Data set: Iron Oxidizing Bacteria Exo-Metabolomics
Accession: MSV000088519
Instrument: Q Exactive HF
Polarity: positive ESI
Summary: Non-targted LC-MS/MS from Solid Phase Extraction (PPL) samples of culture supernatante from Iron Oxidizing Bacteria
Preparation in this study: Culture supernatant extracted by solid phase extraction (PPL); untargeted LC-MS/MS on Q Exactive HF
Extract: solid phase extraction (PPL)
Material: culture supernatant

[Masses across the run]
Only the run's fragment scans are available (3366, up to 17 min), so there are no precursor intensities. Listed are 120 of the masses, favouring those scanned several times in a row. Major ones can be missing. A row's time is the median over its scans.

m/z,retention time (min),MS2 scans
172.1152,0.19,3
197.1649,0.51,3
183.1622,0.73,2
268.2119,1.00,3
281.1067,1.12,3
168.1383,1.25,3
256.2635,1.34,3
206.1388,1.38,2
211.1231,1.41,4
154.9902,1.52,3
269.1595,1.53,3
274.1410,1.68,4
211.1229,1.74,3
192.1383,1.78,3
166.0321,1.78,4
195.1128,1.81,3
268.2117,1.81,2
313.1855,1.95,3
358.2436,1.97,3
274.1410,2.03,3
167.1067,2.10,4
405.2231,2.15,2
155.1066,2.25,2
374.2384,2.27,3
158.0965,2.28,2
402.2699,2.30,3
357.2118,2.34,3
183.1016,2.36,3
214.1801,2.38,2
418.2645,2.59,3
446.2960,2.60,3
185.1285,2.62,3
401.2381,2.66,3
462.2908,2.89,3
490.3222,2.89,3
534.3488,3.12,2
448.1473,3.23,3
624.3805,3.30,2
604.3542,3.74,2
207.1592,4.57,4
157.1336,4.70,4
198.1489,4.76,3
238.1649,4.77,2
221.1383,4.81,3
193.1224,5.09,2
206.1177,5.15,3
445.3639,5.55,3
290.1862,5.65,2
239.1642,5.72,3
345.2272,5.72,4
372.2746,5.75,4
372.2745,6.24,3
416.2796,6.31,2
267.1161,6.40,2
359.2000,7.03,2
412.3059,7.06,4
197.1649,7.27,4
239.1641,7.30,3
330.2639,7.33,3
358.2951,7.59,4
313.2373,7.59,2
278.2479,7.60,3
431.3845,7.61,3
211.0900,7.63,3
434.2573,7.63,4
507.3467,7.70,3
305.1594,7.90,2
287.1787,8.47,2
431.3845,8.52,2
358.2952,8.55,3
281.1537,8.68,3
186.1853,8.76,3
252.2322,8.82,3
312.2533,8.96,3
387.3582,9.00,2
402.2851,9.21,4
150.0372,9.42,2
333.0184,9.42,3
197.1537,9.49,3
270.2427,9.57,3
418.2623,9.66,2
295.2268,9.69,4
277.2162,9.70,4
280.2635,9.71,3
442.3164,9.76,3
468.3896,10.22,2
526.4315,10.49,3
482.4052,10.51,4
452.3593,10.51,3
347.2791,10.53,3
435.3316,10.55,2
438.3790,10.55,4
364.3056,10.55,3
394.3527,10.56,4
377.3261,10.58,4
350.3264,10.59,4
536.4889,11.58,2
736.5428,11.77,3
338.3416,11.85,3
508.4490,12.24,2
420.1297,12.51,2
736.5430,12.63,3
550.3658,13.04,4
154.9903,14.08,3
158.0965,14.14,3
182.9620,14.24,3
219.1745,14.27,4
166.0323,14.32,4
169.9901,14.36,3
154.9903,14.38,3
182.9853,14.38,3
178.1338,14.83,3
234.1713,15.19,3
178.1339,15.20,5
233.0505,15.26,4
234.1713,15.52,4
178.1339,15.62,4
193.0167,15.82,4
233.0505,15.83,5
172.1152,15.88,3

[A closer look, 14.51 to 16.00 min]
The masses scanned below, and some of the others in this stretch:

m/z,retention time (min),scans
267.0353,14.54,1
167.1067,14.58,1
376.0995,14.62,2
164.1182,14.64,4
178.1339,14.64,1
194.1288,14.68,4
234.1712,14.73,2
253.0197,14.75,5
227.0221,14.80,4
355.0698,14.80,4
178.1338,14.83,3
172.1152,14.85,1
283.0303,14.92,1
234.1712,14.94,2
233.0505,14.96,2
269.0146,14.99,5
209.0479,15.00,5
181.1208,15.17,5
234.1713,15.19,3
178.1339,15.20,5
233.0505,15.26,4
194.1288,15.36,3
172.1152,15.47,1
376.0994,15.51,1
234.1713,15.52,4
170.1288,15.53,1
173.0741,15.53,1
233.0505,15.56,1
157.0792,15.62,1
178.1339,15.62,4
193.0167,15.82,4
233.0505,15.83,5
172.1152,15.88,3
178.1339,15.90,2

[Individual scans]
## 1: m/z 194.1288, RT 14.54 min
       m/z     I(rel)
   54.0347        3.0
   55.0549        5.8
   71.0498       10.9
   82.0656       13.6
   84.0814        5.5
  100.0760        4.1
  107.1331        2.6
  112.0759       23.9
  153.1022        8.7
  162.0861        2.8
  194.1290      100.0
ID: Ion formula C10H16N3O+; adduct and structure open.
Fragment ions:
194.1290 C10H16N3O+ (precursor)
153.1022 C8H13N2O+ loss of C2H3N
112.0759 C6H10NO+ loss of C4H6N2
100.0760 C5H10NO+ loss of C5H6N2
84.0814 C5H10N+
82.0656 C5H8N+
71.0498 C4H7O+
55.0549 C4H7+
54.0347 C3H4N+

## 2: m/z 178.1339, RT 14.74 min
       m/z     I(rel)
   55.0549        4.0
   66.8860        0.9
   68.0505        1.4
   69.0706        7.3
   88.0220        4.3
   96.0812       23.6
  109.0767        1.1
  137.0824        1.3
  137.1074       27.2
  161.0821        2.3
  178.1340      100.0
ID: Ion formula C10H16N3+; adduct and structure open.
Fragment ions:
178.1340 C10H16N3+ (precursor)
137.1074 C8H13N2+ loss of C2H3N
109.0767 C6H9N2+ loss of C4H7N
96.0812 C6H10N+ loss of C4H6N2
69.0706 C5H9+
68.0505 C4H6N+
55.0549 C4H7+

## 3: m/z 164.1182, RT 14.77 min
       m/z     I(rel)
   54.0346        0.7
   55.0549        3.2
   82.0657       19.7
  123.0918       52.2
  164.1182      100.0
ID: Ion formula C9H14N3+; adduct and structure open.
Fragment ions:
164.1182 C9H14N3+ (precursor)
123.0918 C7H11N2+ loss of C2H3N
82.0657 C5H8N+ loss of C4H6N2
55.0549 C4H7+

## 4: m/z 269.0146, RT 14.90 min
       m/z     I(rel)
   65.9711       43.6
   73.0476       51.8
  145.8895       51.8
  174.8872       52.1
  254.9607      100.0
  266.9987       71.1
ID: Likely inorganic or metal-containing ion.

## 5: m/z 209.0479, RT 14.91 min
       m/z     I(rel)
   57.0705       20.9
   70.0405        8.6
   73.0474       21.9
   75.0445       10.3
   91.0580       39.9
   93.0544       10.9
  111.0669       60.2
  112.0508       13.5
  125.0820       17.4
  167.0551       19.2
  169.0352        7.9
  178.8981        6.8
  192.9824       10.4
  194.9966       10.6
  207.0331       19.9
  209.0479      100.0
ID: Fragments with one fitting formula: 111.0669 C4H7N4+, 93.0544 C3H9O3+, 75.0445 C3H7O2+, 70.0405 C2H4N3+. No formula scored well. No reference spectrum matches.

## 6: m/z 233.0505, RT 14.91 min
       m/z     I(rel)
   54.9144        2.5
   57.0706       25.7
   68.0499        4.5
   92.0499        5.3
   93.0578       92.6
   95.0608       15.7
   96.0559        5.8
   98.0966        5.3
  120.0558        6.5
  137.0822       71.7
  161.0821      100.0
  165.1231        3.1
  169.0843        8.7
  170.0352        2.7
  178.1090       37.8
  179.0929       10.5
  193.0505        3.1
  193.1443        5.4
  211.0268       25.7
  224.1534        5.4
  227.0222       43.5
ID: Fragments with one fitting formula: 120.0558 C6H6N3+, 92.0499 C6H6N+. No formula scored well. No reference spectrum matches.

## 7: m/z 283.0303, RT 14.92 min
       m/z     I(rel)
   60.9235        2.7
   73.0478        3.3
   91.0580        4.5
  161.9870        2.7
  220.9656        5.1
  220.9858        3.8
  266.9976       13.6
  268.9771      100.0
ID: Likely inorganic or metal-containing ion.

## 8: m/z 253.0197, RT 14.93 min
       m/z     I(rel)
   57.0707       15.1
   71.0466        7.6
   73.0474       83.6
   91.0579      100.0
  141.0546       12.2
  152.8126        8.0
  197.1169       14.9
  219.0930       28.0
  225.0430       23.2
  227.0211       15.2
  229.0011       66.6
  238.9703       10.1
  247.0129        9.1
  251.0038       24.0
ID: Reads as iron adduct ion (FeC7H17O4S+).

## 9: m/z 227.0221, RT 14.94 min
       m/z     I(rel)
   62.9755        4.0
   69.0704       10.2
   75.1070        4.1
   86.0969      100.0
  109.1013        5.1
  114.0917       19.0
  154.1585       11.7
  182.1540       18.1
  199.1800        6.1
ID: Fragments with one fitting formula: 69.0704 C5H9+. No formula scored well. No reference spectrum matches.

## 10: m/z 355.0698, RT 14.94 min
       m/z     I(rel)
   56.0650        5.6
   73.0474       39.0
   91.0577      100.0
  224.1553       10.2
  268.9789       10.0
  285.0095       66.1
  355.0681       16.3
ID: Likely siloxane background ion.

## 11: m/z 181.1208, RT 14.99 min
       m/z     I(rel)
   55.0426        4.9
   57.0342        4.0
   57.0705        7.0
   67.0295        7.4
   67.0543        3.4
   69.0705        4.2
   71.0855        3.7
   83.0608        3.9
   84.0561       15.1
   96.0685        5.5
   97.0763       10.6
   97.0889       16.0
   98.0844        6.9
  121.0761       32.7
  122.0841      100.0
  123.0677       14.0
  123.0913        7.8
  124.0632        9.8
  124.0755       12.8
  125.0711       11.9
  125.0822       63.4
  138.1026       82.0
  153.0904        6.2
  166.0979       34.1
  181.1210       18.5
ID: Fragments with one fitting formula: 166.0979 C8H12N3O+, 138.1026 C7H12N3+, 125.0822 C5H9N4+, 125.0711 C6H9N2O+, 121.0761 C7H9N2+, 84.0561 C3H6N3+, 57.0705 C4H9+. No formula scored well. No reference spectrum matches.

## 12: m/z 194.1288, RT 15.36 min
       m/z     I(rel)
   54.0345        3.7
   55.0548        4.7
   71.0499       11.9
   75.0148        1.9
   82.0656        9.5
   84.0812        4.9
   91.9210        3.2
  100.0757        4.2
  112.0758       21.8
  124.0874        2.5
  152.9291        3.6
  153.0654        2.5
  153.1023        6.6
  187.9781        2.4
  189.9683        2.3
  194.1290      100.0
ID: Ion formula C10H16N3O+; adduct and structure open.
Fragment ions:
194.1290 C10H16N3O+ (precursor)
153.1023 C8H13N2O+ loss of C2H3N
124.0874 C6H10N3+ loss of C4H6O
112.0758 C6H10NO+ loss of C4H6N2
100.0757 C5H10NO+ loss of C5H6N2
84.0812 C5H10N+
82.0656 C5H8N+
71.0499 C4H7O+
55.0548 C4H7+
54.0345 C3H4N+

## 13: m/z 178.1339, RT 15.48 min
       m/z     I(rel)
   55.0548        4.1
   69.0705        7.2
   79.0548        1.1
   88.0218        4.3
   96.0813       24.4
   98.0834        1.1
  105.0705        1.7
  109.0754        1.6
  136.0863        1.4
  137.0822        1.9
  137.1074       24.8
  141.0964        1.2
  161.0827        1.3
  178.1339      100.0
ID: Ion formula C10H16N3+; adduct and structure open.
Fragment ions:
178.1339 C10H16N3+ (precursor)
137.1074 C8H13N2+ loss of C2H3N
109.0754 C6H9N2+ loss of C4H7N
105.0705 C8H9+ loss of C2H7N3
96.0813 C6H10N+ loss of C4H6N2
79.0548 C6H7+ loss of C4H9N3
69.0705 C5H9+
55.0548 C4H7+

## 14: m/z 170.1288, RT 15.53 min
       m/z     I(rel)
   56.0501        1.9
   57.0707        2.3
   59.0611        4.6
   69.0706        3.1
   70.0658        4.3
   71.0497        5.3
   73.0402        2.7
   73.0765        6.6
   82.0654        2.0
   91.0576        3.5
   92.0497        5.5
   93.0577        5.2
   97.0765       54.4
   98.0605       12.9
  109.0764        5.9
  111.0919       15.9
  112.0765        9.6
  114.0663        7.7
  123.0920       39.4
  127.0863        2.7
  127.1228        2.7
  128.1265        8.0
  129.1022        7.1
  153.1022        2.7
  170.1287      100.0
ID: Ion formula C8H16N3O+; adduct and structure open.
Fragment ions:
170.1287 C8H16N3O+ (precursor)
153.1022 C8H13N2O+ loss of NH3
129.1022 C6H13N2O+ loss of C2H3N
127.1228 C7H15N2+ loss of HNCO
127.0863 C6H11N2O+ loss of C2H5N
123.0920 C7H11N2+ loss of CH5NO
114.0663 C4H8N3O+ loss of C4H8
112.0765 C6H10NO+ loss of C2H6N2
111.0919 C6H11N2+ loss of C2H5NO
109.0764 C6H9N2+ loss of C2H7NO
98.0605 C5H8NO+ loss of C3H8N2
97.0765 C5H9N2+ loss of C3H7NO
92.0497 C6H6N+
73.0765 C3H9N2+ loss of C5H7NO
73.0402 C2H5N2O+ loss of C6H11N
71.0497 C4H7O+ loss of C4H9N3
70.0658 C4H8N+
69.0706 C5H9+
59.0611 C2H7N2+
57.0707 C4H9+

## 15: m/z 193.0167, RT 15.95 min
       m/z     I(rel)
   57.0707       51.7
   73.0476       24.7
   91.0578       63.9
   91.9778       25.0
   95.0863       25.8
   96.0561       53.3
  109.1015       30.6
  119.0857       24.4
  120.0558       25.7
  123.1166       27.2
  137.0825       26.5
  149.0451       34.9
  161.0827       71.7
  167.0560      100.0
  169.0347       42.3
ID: Reads as magnesium adduct ion (MgC8H9O2S+).

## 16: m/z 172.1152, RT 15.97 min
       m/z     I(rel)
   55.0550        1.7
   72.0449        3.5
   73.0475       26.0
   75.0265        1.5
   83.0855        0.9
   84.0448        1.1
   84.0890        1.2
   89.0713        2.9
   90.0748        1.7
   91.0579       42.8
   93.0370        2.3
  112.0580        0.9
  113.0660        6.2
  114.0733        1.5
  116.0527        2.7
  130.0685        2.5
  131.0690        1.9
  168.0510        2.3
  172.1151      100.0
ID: No formula scored well. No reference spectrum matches.

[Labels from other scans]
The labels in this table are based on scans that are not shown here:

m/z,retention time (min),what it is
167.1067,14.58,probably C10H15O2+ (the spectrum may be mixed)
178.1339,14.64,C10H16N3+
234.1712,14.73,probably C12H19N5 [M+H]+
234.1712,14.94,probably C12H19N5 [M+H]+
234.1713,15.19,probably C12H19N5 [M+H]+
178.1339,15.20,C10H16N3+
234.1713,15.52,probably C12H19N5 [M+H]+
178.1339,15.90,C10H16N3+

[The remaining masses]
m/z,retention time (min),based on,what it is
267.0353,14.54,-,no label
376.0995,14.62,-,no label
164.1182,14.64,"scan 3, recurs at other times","C9H14N3+ (perhaps background, or a peak's tail)"
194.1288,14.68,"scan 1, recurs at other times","C10H16N3O+ (perhaps background, or a peak's tail)"
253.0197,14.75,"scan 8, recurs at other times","probably an iron adduct ion (perhaps background, or a peak's tail)"
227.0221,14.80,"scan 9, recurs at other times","no label (perhaps background, or a peak's tail)"
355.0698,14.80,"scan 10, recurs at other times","probably a siloxane background ion (perhaps background, or a peak's tail)"
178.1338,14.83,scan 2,C10H16N3+
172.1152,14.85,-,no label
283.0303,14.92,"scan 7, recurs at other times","probably an inorganic or metal-containing ion (perhaps background, or a peak's tail)"
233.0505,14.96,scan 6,no label
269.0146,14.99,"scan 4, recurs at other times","probably an inorganic or metal-containing ion (perhaps background, or a peak's tail)"
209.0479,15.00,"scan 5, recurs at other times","no label (perhaps background, or a peak's tail)"
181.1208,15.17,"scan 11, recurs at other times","no label (perhaps background, or a peak's tail)"
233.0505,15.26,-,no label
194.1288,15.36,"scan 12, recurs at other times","C10H16N3O+ (perhaps background, or a peak's tail)"
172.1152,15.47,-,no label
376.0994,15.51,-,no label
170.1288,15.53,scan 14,C8H16N3O+
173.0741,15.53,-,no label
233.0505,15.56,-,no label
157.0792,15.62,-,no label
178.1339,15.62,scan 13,C10H16N3+
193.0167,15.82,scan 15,probably a magnesium adduct ion
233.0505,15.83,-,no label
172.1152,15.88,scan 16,no label